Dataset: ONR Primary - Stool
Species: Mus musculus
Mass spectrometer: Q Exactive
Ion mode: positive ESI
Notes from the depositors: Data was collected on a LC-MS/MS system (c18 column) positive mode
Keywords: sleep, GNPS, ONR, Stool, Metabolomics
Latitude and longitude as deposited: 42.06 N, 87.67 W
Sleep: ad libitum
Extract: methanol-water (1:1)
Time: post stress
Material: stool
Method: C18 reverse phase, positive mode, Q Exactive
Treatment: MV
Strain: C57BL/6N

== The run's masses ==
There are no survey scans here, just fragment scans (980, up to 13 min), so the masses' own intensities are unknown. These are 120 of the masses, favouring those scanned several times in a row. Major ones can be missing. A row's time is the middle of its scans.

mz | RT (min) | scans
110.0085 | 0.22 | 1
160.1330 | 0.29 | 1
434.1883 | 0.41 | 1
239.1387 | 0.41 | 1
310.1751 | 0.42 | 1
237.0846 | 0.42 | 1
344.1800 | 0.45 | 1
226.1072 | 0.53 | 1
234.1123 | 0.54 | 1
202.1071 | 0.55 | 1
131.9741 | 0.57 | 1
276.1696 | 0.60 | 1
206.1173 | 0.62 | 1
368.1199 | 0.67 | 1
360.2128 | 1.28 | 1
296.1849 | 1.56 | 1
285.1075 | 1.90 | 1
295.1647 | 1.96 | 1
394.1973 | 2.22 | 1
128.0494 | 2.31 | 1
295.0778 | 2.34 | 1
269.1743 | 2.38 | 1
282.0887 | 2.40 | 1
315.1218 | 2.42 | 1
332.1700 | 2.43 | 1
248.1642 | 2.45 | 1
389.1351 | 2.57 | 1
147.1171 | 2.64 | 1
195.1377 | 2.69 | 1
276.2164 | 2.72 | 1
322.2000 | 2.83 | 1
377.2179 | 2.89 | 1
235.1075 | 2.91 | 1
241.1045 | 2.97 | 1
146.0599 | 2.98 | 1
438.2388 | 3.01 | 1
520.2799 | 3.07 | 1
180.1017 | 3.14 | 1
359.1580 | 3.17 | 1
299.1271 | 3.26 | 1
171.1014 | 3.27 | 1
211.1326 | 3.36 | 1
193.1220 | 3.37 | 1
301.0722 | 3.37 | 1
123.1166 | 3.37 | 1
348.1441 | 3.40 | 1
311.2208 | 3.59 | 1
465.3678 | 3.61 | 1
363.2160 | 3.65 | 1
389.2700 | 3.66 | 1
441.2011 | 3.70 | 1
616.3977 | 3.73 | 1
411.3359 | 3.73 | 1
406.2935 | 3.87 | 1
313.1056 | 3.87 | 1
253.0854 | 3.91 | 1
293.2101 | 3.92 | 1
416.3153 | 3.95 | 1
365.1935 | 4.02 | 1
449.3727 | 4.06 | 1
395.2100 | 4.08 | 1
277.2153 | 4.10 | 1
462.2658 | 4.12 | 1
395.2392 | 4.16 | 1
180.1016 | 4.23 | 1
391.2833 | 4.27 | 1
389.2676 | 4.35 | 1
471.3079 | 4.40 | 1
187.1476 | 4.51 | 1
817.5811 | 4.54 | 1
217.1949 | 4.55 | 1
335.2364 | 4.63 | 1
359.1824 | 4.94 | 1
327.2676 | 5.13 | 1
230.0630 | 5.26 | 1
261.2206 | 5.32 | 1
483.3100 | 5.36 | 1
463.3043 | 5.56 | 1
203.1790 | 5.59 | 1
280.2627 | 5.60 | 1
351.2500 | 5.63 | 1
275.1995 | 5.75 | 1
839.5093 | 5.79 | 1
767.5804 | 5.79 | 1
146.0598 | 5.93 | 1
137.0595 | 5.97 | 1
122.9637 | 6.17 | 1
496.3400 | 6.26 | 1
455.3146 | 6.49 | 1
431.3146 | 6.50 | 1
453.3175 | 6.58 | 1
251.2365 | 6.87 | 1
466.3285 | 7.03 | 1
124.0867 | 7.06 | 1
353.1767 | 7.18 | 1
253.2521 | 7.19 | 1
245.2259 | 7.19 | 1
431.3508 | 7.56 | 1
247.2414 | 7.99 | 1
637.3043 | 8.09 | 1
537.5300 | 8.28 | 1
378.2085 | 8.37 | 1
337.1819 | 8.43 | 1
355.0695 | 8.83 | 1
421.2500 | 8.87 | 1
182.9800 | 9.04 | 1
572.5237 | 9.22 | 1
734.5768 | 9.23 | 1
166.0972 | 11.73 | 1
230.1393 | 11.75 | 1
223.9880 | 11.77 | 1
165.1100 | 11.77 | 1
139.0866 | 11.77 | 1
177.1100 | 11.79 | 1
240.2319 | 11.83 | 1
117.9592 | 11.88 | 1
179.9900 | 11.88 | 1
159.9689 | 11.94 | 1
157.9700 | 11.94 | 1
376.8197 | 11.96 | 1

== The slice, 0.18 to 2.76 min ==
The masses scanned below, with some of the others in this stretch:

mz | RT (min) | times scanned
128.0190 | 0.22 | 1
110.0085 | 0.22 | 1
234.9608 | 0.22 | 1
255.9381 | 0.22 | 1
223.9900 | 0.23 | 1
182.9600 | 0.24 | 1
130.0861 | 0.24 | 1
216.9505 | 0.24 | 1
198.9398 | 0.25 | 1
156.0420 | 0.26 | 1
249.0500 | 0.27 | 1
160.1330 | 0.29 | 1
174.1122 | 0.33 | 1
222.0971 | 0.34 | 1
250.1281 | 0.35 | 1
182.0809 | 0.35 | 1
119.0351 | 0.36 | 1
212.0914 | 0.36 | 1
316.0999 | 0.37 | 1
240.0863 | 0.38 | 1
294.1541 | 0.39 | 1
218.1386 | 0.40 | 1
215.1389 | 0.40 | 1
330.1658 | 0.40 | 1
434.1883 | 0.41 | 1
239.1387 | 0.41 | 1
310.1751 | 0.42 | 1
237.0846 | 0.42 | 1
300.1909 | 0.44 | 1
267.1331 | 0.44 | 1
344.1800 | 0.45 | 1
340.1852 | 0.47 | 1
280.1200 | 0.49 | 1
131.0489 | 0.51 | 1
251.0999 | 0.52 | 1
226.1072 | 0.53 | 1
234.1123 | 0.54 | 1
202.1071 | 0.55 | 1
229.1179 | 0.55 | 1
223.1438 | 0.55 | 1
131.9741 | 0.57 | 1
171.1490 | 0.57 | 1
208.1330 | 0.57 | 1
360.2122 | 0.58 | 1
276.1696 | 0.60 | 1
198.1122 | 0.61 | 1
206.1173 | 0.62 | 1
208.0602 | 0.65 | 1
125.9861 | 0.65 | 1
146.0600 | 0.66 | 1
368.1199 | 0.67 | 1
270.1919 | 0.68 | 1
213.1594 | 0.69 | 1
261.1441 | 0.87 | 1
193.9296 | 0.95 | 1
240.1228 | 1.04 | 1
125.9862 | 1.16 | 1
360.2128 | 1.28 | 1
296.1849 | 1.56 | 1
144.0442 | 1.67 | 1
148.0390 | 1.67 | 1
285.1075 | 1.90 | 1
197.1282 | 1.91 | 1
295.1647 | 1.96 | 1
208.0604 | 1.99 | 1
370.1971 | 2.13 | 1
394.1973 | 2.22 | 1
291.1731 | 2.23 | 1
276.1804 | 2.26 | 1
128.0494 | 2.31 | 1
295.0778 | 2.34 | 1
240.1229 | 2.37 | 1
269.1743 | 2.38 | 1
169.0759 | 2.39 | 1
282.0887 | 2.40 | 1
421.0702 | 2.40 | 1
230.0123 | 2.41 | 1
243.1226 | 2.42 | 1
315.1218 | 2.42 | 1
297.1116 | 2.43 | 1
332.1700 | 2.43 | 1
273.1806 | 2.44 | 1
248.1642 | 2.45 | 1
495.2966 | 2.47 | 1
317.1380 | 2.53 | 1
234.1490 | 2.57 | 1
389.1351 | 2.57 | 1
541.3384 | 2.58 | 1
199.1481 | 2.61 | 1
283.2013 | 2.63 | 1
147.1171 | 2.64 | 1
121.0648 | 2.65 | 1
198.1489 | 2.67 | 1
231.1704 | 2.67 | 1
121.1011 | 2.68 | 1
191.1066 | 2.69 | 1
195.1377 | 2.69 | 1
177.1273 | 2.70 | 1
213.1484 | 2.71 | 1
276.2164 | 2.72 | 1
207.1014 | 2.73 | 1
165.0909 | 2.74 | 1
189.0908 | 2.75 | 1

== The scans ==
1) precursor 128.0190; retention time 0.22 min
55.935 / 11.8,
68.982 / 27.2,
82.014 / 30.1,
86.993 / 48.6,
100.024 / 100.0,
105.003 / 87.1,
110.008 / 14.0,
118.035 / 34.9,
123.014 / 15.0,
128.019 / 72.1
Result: Likely magnesium adduct ion: MgC3H6NO3+. Confidence 0.73.

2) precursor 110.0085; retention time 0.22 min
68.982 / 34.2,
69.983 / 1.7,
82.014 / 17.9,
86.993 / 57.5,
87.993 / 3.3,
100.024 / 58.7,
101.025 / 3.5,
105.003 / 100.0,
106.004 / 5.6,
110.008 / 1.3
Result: Likely magnesium adduct ion: MgC3H4NO2+. Confidence 0.96.

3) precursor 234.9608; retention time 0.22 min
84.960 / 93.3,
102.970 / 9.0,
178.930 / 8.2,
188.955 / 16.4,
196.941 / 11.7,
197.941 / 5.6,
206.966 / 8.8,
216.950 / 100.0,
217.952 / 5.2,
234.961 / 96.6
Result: Reads as inorganic or metal-containing ion. Confidence 0.80.

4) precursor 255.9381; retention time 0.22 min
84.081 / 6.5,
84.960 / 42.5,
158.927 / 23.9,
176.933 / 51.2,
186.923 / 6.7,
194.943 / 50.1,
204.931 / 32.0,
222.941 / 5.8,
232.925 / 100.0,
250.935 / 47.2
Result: Reads as inorganic or metal-containing ion. Confidence 0.80.

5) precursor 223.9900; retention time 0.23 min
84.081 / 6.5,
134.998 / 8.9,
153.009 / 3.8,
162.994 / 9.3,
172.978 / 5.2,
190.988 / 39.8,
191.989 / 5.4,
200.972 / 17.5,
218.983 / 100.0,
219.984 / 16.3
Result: Reads as metal adduct ion. Confidence 0.58.

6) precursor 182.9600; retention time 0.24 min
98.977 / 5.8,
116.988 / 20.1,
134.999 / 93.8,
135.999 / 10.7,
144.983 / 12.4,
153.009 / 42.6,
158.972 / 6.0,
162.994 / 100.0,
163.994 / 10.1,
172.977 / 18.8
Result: Likely calcium adduct ion: CaC6H2NO2Na+. Confidence 0.59.

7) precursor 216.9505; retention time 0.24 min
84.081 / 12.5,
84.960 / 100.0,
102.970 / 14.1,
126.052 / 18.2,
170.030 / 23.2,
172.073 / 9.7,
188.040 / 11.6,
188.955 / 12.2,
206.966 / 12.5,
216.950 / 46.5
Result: Reads as inorganic or metal-containing ion. This scan alone may not settle the call. Confidence 0.78.

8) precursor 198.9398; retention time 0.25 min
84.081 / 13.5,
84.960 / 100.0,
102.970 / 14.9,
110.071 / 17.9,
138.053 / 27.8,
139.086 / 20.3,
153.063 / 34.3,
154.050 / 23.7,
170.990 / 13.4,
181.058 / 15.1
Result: Reads as inorganic or metal-containing ion. This scan alone may not settle the call. Confidence 0.78.

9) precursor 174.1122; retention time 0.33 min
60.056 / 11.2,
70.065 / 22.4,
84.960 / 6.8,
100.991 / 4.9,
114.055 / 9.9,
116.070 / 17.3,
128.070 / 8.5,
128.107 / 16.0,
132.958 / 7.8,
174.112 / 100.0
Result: Ion C8H16NO3+, likely [M+H]+ of C8H15NO3; structure open. Confidence 0.79.
Fragment ions: 70.065 C4H8N+; 114.055 C5H8NO2+ (C3H8O lost); 116.070 C5H10NO2+ (C3H6O lost); 128.070 C6H10NO2+ (C2H6O lost); 128.107 C7H14NO+ (CH2O2 lost); 174.112 precursor

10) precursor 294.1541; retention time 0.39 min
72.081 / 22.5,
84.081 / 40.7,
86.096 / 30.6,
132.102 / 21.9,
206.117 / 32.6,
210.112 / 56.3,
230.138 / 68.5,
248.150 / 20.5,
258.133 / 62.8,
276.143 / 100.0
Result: Ion C12H24NO7+, likely [M+H]+ of C12H23NO7; structure open. Confidence 0.99. Class: Carboxylic acids and derivatives.
Candidates for C12H23NO7 [M+H]+, with the chance of each: CC(C)CC(NC(C=O)C(O)C(O)C(O)CO)C(=O)O: 0.40; CC(C)CC(NCC(=O)C(O)C(O)C(O)CO)C(=O)O: 0.16; CC(C)(C)C(N)C(=O)OCC(=O)C(O)C(O)C(O)CO: 0.07; none of these: 0.37
Fragment ions: 72.081 C4H10N+; 84.081 C5H10N+; 86.096 C5H12N+; 132.102 C6H14NO2+; 210.112 C11H16NO3+; 230.138 C11H20NO4+ (CH2O2 + H2O lost); 248.150 C11H22NO5+ (CH2O2 lost); 258.133 C12H20NO5+ (2 H2O lost); 276.143 C12H22NO6+ (H2O lost)

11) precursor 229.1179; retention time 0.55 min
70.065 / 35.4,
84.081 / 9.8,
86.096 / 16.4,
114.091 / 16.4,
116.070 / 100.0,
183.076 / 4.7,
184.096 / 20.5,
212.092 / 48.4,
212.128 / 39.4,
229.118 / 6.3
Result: Ion C10H17N2O4+, likely [M+H]+ of C10H16N2O4; structure open. Confidence 0.98. Class: Carboxylic acids and derivatives.
Candidates for C10H16N2O4 [M+H]+, with the chance of each: CC(CC(N)=O)C(=O)N1CCCC1C(=O)O: 0.33; NC(=O)CCCC(=O)N1CCCC1C(=O)O (in silico): 0.03; none of these: 0.64
Fragment ions: 70.065 C4H8N+; 84.081 C5H10N+; 86.096 C5H12N+; 114.091 C6H12NO+; 116.070 C5H10NO2+; 183.076 C8H11N2O3+ (C2H6O lost); 184.096 C9H14NO3+ (CH3NO lost); 212.092 C10H14NO4+ (NH3 lost); 229.118 precursor

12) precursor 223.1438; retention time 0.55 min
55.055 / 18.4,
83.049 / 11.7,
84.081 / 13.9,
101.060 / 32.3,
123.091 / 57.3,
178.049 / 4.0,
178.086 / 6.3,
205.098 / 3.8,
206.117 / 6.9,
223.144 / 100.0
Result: Tentative composition C12H19N2O2+. Confidence 0.84.
Fragment ions: 55.055 C4H7+; 83.049 C5H7O+; 84.081 C5H10N+; 101.060 C5H9O2+; 123.091 C7H11N2+; 178.086 C10H12NO2+ (C2H7N lost); 206.117 C12H16NO2+ (NH3 lost); 223.144 precursor

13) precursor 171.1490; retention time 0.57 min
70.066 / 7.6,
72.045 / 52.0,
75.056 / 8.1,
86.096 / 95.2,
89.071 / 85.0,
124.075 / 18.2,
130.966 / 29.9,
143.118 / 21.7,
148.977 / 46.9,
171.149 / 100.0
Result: Ion C9H19N2O+, likely [M+H]+ of C9H18N2O; structure open. Confidence 0.94.
Fragment ions: 70.066 C4H8N+; 72.045 C3H6NO+ (C6H13N lost); 75.056 C2H7N2O+ (C7H12 lost); 86.096 C5H12N+ (C4H7NO lost); 89.071 C3H9N2O+ (C6H10 lost); 143.118 C7H15N2O+ (C2H4 lost); 171.149 precursor

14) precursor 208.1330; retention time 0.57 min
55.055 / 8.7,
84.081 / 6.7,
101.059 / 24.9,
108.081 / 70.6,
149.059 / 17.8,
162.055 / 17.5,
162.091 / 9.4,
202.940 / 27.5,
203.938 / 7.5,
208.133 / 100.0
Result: Ion formula C12H18NO2+; adduct and structure open. Confidence 1.00.
Fragment ions: 55.055 C4H7+; 84.081 C5H10N+; 101.059 C5H9O2+; 108.081 C7H10N+; 149.059 C9H9O2+ (C3H9N lost); 162.091 C10H12NO+ (C2H6O lost); 208.133 precursor

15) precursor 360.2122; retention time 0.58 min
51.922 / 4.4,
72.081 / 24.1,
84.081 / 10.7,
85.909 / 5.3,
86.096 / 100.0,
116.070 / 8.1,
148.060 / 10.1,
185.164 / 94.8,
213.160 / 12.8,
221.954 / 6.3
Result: Ion C16H30N3O6+, likely [M+H]+ of C16H29N3O6; structure open. Confidence 0.96. Class: Polypeptides.
Candidates for C16H29N3O6 [M+H]+, with the chance of each: Ile-Val-Glu, CCC(C)C(N)C(=O)NC(C(=O)NC(CCC(=O)O)C(=O)O)C(C)C: 0.48; Leu-Val-Glu, CC(C)CC(N)C(=O)NC(C(=O)NC(CCC(=O)O)C(=O)O)C(C)C: 0.06; Val-Ile-Glu, CCC(C)C(NC(=O)C(N)C(C)C)C(=O)NC(CCC(=O)O)C(=O)O: 0.04; none of these: 0.42
Fragment ions: 72.081 C4H10N+; 84.081 C5H10N+; 86.096 C5H12N+; 116.070 C5H10NO2+; 148.060 C5H10NO4+; 185.164 C10H21N2O+; 213.160 C11H21N2O2+

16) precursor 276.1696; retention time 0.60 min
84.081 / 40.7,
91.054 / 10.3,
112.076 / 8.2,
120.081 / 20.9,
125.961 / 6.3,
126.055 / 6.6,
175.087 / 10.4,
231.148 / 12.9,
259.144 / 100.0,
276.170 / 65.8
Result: Ion formula C15H22N3O2+; adduct and structure open. Confidence 1.00.
Candidates for C15H21N3O2 [M+H]+, with the chance of each: 3-(4-aminobutyl)-6-benzylpiperazine-2,5-dione, NCCCCC1NC(=O)C(Cc2ccccc2)NC1=O: 0.41; none of these: 0.59
Fragment ions: 84.081 C5H10N+; 91.054 C7H7+; 112.076 C6H10NO+; 120.081 C8H10N+; 126.055 C6H8NO2+; 175.087 C10H11N2O+; 231.148 C14H19N2O+ (CH3NO lost); 259.144 C15H19N2O2+ (NH3 lost); 276.170 precursor

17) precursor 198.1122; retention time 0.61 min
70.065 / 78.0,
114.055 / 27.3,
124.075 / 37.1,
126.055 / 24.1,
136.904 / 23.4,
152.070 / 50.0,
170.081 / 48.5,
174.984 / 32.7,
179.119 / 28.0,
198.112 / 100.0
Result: Ion formula C10H16NO3+; adduct and structure open. Confidence 0.99.
Fragment ions: 70.065 C4H8N+; 114.055 C5H8NO2+ (C5H8O lost); 124.075 C7H10NO+ (C3H6O2 lost); 126.055 C6H8NO2+ (C4H8O lost); 152.070 C8H10NO2+ (C2H6O lost); 170.081 C8H12NO3+ (C2H4 lost); 198.112 precursor

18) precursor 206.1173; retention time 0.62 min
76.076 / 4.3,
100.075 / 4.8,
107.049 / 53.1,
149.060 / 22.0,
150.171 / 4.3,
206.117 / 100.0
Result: Ion formula C12H16NO2+; adduct and structure open. Confidence 0.99.
Fragment ions: 76.076 C3H10NO+; 100.075 C5H10NO+; 107.049 C7H7O+ (C5H9NO lost); 149.060 C9H9O2+ (C3H7N lost); 206.117 precursor

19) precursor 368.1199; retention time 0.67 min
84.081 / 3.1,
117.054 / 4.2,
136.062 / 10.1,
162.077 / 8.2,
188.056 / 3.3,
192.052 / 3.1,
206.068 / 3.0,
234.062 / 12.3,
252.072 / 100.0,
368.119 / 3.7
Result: Ion C14H18N5O7+, likely [M+H]+ of C14H17N5O7; structure open. Confidence 1.00. Class: Purine nucleosides.
Candidates for C14H17N5O7 [M+H]+, with the chance of each: O=C(O)CC(Nc1ncnc2c1ncn2C1CC(O)C(CO)O1)C(=O)O (in silico): 0.21; none of these: 0.79
Fragment ions: 117.054 C5H9O3+; 136.062 C5H6N5+; 162.077 C7H8N5+; 252.072 C9H10N5O4+; 368.119 precursor

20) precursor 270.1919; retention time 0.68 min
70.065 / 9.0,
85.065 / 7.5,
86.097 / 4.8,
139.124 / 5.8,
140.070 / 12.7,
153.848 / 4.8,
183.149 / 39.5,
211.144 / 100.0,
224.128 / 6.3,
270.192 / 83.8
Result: Ion C12H24N5O2+, likely [M+H]+ of C12H23N5O2; structure open. Confidence 0.91. Class: Carboxylic acids and derivatives.
Candidates for C12H23N5O2 [M+H]+, with the chance of each: cyclo(L-Leu-Arg), CC(C)CC1NC(=O)C(CCCNC(=N)N)NC1=O: 0.45; CCC(C)C1NC(=O)C(CCCNC(=N)N)NC1=O (in silico): 0.04; none of these: 0.51
Fragment ions: 70.065 C4H8N+; 85.065 C5H9O+; 86.097 C5H12N+; 140.070 C7H10NO2+; 183.149 C10H19N2O+ (C2H5N3O lost); 211.144 C11H19N2O2+ (CH5N3 lost); 270.192 precursor

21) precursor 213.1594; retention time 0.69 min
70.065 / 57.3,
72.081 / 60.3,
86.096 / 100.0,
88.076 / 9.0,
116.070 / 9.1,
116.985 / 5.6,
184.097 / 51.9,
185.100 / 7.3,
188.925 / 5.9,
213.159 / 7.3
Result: Ion formula C11H21N2O2+; adduct and structure open. Confidence 1.00. Class: Carboxylic acids and derivatives.
Fragment ions: 70.065 C4H8N+; 72.081 C4H10N+; 86.096 C5H12N+; 88.076 C4H10NO+; 116.070 C5H10NO2+ (C6H11N lost); 213.159 precursor

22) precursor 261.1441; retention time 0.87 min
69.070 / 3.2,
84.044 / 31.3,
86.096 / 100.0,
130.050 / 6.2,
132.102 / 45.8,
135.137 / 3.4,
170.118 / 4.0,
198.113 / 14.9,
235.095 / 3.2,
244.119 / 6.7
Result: [M+H]+ of gamma-Glutamylleucine (C11H20N2O5); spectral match. CC(C)CC(N=C(O)CCC(N)C(=O)O)C(=O)O Regioisomers cannot be ruled out by MS2.
Fragment ions: 84.044 C4H6NO+; 86.096 C5H12N+; 130.050 C5H8NO3+; 132.102 C6H14NO2+; 170.118 C9H16NO2+ (C2H5NO3 lost); 198.113 C10H16NO3+ (CH5NO2 lost); 244.119 C11H18NO5+ (NH3 lost)

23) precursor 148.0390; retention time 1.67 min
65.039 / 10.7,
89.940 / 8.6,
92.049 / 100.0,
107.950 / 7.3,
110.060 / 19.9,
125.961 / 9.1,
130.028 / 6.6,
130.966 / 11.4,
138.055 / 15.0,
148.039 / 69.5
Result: Ion formula C8H6NO2+; adduct and structure open. Confidence 0.99.
Candidates for C8H7NO3 [M+H-H2O]+, with the chance of each: Formylanthranilic acid, O=CNc1ccccc1C(=O)O: 0.24; Isatinic acid, Nc1ccccc1C(=O)C(=O)O: 0.03; none of these: 0.73
Fragment ions: 65.039 C5H5+ (C3HNO2 lost); 92.049 C6H6N+ (C2O2 lost); 148.039 precursor

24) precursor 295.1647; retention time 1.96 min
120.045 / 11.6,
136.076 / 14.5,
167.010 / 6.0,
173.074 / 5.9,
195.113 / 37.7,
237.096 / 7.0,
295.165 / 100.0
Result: Ion formula C15H23N2O4+; adduct and structure open. Confidence 0.98.
Candidates for C15H22N2O4 [M+H]+, with the chance of each: 2-(6-aminohexanoylamino)-3-(4-hydroxyphenyl)propanoic acid, NCCCCCC(=O)NC(Cc1ccc(O)cc1)C(=O)O: 0.13; none of these: 0.87
Fragment ions: 120.045 C7H6NO+; 136.076 C8H10NO+; 195.113 C10H15N2O2+; 295.165 precursor

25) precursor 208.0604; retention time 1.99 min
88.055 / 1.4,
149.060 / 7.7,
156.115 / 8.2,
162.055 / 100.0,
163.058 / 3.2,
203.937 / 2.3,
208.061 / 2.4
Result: Ion C10H10NO4+, likely [M+H]+ of C10H9NO4; structure open. Confidence 0.91.
Fragment ions: 149.060 C9H9O2+ (CHNO2 lost); 162.055 C9H8NO2+ (CH2O2 lost); 208.061 precursor

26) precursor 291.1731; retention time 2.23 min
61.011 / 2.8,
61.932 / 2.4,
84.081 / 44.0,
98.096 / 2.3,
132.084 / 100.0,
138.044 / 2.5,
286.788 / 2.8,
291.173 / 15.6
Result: Ion C13H27N2O3S+, likely [M+H]+ of C13H26N2O3S; structure open. Confidence 1.00. Class: Carboxylic acids and derivatives.
Fragment ions: 84.081 C5H10N+; 132.084 C6H14NS+; 291.173 precursor

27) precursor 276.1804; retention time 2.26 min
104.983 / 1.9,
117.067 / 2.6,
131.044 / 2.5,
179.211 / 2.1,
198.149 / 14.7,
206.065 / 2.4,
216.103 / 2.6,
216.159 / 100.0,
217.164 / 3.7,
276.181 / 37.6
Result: Ion C13H26NO5+, likely [M+H]+ of C13H25NO5; structure open. Confidence 0.95.
Fragment ions: 198.149 C11H20NO2+ (C2H6O3 lost); 216.159 C11H22NO3+ (C2H4O2 lost); 276.181 precursor

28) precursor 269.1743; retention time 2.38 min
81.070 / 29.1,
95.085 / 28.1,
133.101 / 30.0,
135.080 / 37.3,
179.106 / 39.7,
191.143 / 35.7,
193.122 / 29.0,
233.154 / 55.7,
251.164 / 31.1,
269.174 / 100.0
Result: Ion C15H25O4+, likely [M+H]+ of C15H24O4; structure open. Confidence 0.89.
Candidates for C15H24O4 [M+H]+, with the chance of each: Deoxydihydro-artemisinin, CC1CCC2C(C)C(O)OC3OC4(C)CCC1C32O4: 0.08; CC1CCC2C(C)COC3OC4(C)CCC1C32OO4: 0.03; none of these: 0.89
Fragment ions: 81.070 C6H9+; 95.085 C7H11+; 133.101 C10H13+; 135.080 C9H11O+; 179.106 C11H15O2+ (C4H10O2 lost); 191.143 C13H19O+ (C2H6O3 lost); 193.122 C12H17O2+ (C3H8O2 lost); 233.154 C15H21O2+ (2 H2O lost); 251.164 C15H23O3+ (H2O lost); 269.174 precursor

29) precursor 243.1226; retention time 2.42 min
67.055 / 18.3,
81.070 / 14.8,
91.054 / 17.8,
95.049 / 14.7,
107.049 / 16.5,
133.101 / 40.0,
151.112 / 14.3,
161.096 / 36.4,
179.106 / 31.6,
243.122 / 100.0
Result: C12H19O5+ fits the precursor's mass; [M+H]+ of C12H18O5. Structure not assigned.
Fragment ions: 67.055 C5H7+; 81.070 C6H9+; 91.054 C7H7+; 95.049 C6H7O+; 107.049 C7H7O+; 133.101 C10H13+; 151.112 C10H15O+ (C2H4O4 lost); 161.096 C11H13O+; 179.106 C11H15O2+ (CH2O2 + H2O lost); 243.122 precursor

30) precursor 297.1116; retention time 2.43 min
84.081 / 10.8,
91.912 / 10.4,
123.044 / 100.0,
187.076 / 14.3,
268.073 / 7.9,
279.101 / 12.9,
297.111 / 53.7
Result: Formula only (level 4): ion C18H17O4+; adduct uncertain.
Fragment ions: 123.044 C7H7O2+; 187.076 C12H11O2+; 279.101 C18H15O3+ (H2O lost); 297.111 precursor

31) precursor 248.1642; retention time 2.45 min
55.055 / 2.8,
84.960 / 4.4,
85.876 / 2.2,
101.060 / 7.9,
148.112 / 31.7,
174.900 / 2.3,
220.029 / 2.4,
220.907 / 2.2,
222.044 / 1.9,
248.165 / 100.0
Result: Ion formula C15H22NO2+; adduct and structure open. Confidence 0.99.
Fragment ions: 55.055 C4H7+; 101.060 C5H9O2+; 148.112 C10H14N+; 248.165 precursor

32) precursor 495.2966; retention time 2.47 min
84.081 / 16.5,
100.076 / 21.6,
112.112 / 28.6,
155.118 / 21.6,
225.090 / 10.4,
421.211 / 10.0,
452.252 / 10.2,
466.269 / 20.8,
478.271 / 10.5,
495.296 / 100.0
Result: Ion C28H39N4O4+, likely [M+H]+ of C28H38N4O4; structure open. Confidence 0.99. Class: Macrolactams.
Candidates for C28H38N4O4 [M+H]+, with the chance of each: O=C1CC2NCCCNCCCCN(CCCN1)C(=O)CCc1ccc(O)c(c1)Oc1ccc2cc1 (in silico): 0.18; none of these: 0.82
Fragment ions: 84.081 C5H10N+; 100.076 C5H10NO+; 112.112 C7H14N+; 155.118 C8H15N2O+; 225.090 C15H13O2+; 421.211 C25H29N2O4+ (C3H10N2 lost); 452.252 C26H34N3O4+ (C2H5N lost); 466.269 C27H36N3O4+ (CH3N lost); 478.271 C28H36N3O4+ (NH3 lost); 495.296 precursor

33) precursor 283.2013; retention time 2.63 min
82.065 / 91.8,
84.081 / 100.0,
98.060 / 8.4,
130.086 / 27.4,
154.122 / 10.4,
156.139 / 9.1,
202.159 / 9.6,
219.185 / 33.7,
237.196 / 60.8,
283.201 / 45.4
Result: Ion formula C15H27N2O3+; adduct and structure open. Confidence 0.96. Class: Carboxylic acids and derivatives.
Fragment ions: 82.065 C5H8N+; 84.081 C5H10N+; 98.060 C5H8NO+; 130.086 C6H12NO2+; 154.122 C9H16NO+; 156.139 C9H18NO+; 202.159 C14H20N+; 219.185 C14H23N2+ (CH2O2 + H2O lost); 237.196 C14H25N2O+ (CH2O2 lost); 283.201 precursor

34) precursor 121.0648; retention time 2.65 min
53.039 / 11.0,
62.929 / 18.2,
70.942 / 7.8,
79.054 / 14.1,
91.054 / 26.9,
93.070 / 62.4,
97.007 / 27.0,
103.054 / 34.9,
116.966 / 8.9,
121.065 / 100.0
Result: Ion formula C8H9O+; adduct and structure open. Confidence 1.00.
Fragment ions: 53.039 C4H5+ (C4H4O lost); 79.054 C6H7+ (C2H2O lost); 91.054 C7H7+ (CH2O lost); 93.070 C7H9+ (CO lost); 103.054 C8H7+ (H2O lost); 121.065 precursor

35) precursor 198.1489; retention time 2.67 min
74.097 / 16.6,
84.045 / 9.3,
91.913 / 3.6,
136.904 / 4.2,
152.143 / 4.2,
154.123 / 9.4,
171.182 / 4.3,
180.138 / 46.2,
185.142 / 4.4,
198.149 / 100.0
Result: Ion formula C11H20NO2+; adduct and structure open. Confidence 0.99.
Candidates for C11H19NO2 [M+H]+, with the chance of each: CCCC1CC(O)CC2CCC(=O)N12: 0.10; N-[(2E)-4-oxo-non-2-enylidene]-ethanolamine, CCCCCC(=O)C=CC=NCCO: 0.09; CC(O)C=CC=CC(=O)NCC(C)C (in silico): 0.09; 7-hydroxy-N-propan-2-ylocta-2,4-dienamide, CC(O)CC=CC=CC(=O)NC(C)C: 0.03; none of these: 0.69
Fragment ions: 74.097 C4H12N+; 84.045 C4H6NO+; 152.143 C10H18N+ (CH2O2 lost); 154.123 C9H16NO+ (C2H4O lost); 180.138 C11H18NO+ (H2O lost); 198.149 precursor

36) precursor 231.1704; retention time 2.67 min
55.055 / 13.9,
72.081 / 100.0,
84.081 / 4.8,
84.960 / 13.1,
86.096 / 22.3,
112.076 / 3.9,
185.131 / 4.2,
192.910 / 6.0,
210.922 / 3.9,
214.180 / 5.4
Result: Ion C11H23N2O3+, likely [M+H]+ of C11H22N2O3; structure open. Confidence 0.96. Class: Carboxylic acids and derivatives.
Candidates for C11H22N2O3 [M+H]+, with the chance of each: Valylleucine, CC(C)CC(NC(=O)C(N)C(C)C)C(=O)O: 0.08; ValylIsoleucine, CCC(C)C(NC(=O)C(N)C(C)C)C(=O)O: 0.05; none of these: 0.87
Fragment ions: 55.055 C4H7+; 72.081 C4H10N+; 84.081 C5H10N+; 86.096 C5H12N+

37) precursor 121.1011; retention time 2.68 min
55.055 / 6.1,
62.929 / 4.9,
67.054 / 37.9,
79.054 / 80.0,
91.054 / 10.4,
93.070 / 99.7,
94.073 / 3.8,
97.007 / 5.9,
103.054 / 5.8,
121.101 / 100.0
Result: Ion formula C9H13+; adduct and structure open. Confidence 1.00.
Fragment ions: 55.055 C4H7+ (C5H6 lost); 67.054 C5H7+ (C4H6 lost); 79.054 C6H7+ (C3H6 lost); 91.054 C7H7+ (C2H6 lost); 93.070 C7H9+ (C2H4 lost); 121.101 precursor

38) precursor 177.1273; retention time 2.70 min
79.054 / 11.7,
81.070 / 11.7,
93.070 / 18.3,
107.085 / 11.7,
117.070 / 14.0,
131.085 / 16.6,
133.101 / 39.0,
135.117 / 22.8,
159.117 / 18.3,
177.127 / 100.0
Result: Ion formula C12H17O+; adduct and structure open. Confidence 1.00.
Fragment ions: 79.054 C6H7+ (C6H10O lost); 81.070 C6H9+ (C6H8O lost); 93.070 C7H9+ (C5H8O lost); 107.085 C8H11+ (C4H6O lost); 117.070 C9H9+ (C3H8O lost); 131.085 C10H11+ (C2H6O lost); 133.101 C10H13+ (C2H4O lost); 135.117 C10H15+ (C2H2O lost); 159.117 C12H15+ (H2O lost); 177.127 precursor

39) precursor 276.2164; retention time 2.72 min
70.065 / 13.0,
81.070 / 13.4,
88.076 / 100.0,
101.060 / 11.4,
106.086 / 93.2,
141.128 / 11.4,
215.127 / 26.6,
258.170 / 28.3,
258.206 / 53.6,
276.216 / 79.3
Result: Ion C14H30NO4+, likely [M+H]+ of C14H29NO4; structure open. Confidence 0.96.
Fragment ions: 70.065 C4H8N+; 81.070 C6H9+; 88.076 C4H10NO+; 101.060 C5H9O2+; 106.086 C4H12NO2+; 141.128 C9H17O+; 258.206 C14H28NO3+ (H2O lost); 276.216 precursor

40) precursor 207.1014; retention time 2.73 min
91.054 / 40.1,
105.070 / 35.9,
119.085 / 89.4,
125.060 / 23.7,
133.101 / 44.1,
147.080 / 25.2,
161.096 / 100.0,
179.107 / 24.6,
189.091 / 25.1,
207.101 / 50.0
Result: Ion formula C12H15O3+; adduct and structure open. Confidence 1.00.
Fragment ions: 91.054 C7H7+; 105.070 C8H9+; 119.085 C9H11+ (C3H4O3 lost); 125.060 C7H9O2+ (C5H6O lost); 133.101 C10H13+ (C2H2O3 lost); 147.080 C10H11O+ (C2H4O2 lost); 161.096 C11H13O+ (CH2O2 lost); 179.107 C11H15O2+ (CO lost); 189.091 C12H13O2+ (H2O lost); 207.101 precursor

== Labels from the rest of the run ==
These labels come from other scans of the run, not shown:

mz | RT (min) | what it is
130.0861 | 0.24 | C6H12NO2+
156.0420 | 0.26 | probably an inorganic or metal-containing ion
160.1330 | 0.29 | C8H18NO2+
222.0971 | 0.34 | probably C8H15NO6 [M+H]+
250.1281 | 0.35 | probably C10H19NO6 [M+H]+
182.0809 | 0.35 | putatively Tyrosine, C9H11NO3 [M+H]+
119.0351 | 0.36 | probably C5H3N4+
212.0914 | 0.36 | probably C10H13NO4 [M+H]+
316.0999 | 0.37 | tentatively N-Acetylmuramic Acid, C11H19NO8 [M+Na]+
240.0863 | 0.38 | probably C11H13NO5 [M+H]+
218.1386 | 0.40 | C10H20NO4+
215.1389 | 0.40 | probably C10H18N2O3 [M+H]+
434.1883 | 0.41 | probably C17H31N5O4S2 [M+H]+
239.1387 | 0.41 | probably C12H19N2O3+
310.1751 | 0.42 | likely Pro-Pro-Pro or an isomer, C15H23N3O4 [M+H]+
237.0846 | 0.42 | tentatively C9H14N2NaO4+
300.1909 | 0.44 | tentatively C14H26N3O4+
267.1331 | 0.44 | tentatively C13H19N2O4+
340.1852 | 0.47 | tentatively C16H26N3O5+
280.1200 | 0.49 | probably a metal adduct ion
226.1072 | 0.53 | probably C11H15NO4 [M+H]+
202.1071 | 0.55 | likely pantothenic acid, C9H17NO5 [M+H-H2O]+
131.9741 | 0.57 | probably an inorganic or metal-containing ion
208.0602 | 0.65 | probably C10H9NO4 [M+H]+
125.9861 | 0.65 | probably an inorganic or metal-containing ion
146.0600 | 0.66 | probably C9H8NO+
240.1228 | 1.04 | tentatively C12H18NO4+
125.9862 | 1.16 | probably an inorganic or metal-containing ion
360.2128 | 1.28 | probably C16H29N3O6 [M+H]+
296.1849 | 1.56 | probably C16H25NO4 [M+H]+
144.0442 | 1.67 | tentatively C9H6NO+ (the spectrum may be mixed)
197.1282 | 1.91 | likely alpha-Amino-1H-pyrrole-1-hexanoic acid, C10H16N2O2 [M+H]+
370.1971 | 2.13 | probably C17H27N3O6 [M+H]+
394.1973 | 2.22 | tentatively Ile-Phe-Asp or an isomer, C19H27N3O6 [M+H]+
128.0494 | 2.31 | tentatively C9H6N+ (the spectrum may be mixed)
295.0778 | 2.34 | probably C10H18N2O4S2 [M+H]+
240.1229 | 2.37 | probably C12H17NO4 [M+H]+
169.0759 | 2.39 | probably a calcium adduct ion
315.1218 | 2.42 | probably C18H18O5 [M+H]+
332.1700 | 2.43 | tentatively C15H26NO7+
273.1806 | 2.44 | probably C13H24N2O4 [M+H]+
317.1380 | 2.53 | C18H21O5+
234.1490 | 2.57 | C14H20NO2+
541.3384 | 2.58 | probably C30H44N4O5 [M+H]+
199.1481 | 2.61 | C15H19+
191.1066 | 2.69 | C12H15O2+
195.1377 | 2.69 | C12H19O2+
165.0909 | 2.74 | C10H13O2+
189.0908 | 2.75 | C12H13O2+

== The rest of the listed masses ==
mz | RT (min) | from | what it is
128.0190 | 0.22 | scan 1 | probably a magnesium adduct ion
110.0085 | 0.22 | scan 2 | probably a magnesium adduct ion
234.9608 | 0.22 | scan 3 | probably an inorganic or metal-containing ion
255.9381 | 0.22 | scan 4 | probably an inorganic or metal-containing ion
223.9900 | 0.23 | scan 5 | probably a metal adduct ion
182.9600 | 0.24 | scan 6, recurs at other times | probably a calcium adduct ion (perhaps background, or a peak's tail)
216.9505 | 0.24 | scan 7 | probably an inorganic or metal-containing ion
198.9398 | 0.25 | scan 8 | probably an inorganic or metal-containing ion
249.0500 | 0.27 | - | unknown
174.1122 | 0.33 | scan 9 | probably C8H15NO3 [M+H]+
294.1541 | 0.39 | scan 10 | probably C12H23NO7 [M+H]+
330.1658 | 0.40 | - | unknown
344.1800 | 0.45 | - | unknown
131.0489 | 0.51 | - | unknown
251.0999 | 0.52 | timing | probably [M+Na]+ of the molecule that gives 229.1179 (C10H16N2O4)
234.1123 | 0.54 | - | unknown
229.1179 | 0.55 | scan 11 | probably C10H16N2O4 [M+H]+
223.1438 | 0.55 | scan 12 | tentatively C12H19N2O2+
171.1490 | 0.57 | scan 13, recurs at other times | probably C9H18N2O [M+H]+ (perhaps background, or a peak's tail)
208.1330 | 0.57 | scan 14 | C12H18NO2+
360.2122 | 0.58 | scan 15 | probably C16H29N3O6 [M+H]+
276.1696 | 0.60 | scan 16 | C15H22N3O2+
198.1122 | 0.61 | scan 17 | C10H16NO3+
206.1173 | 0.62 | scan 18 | C12H16NO2+
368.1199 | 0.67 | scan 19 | probably C14H17N5O7 [M+H]+
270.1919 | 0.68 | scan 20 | probably C12H23N5O2 [M+H]+
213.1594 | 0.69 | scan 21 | C11H21N2O2+
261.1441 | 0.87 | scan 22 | putatively gamma-Glutamylleucine or an isomer, C11H20N2O5 [M+H]+
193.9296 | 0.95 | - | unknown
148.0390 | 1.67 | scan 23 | C8H6NO2+
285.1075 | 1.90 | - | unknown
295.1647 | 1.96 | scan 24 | C15H23N2O4+
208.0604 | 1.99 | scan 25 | probably C10H9NO4 [M+H]+
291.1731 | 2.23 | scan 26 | probably C13H26N2O3S [M+H]+
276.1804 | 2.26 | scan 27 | probably C13H25NO5 [M+H]+
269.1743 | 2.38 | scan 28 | probably C15H24O4 [M+H]+
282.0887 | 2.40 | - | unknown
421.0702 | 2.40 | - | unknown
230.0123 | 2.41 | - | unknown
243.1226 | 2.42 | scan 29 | probably C12H18O5 [M+H]+
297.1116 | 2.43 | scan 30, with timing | probably [M+H-H2O]+ of the molecule that gives 315.1218 (C18H18O5)
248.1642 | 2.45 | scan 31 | C15H22NO2+
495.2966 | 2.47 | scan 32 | probably C28H38N4O4 [M+H]+
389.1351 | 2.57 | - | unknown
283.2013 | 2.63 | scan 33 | C15H27N2O3+
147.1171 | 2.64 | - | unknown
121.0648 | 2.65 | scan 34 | C8H9O+
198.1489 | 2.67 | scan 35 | C11H20NO2+
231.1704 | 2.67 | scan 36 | probably C11H22N2O3 [M+H]+
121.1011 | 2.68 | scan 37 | C9H13+
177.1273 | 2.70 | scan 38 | C12H17O+
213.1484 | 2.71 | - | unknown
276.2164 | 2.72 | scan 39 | probably C14H29NO4 [M+H]+
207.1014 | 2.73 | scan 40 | C12H15O3+

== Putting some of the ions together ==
- At 0.55 min, 2 masses probably come from one molecule, C10H16N2O4: 229.1179 [M+H]+ and 251.0999 [M+Na]+.
- At 2.42 min, 2 masses probably come from one molecule, C18H18O5: 315.1218 [M+H]+ and 297.1116 [M+H-H2O]+.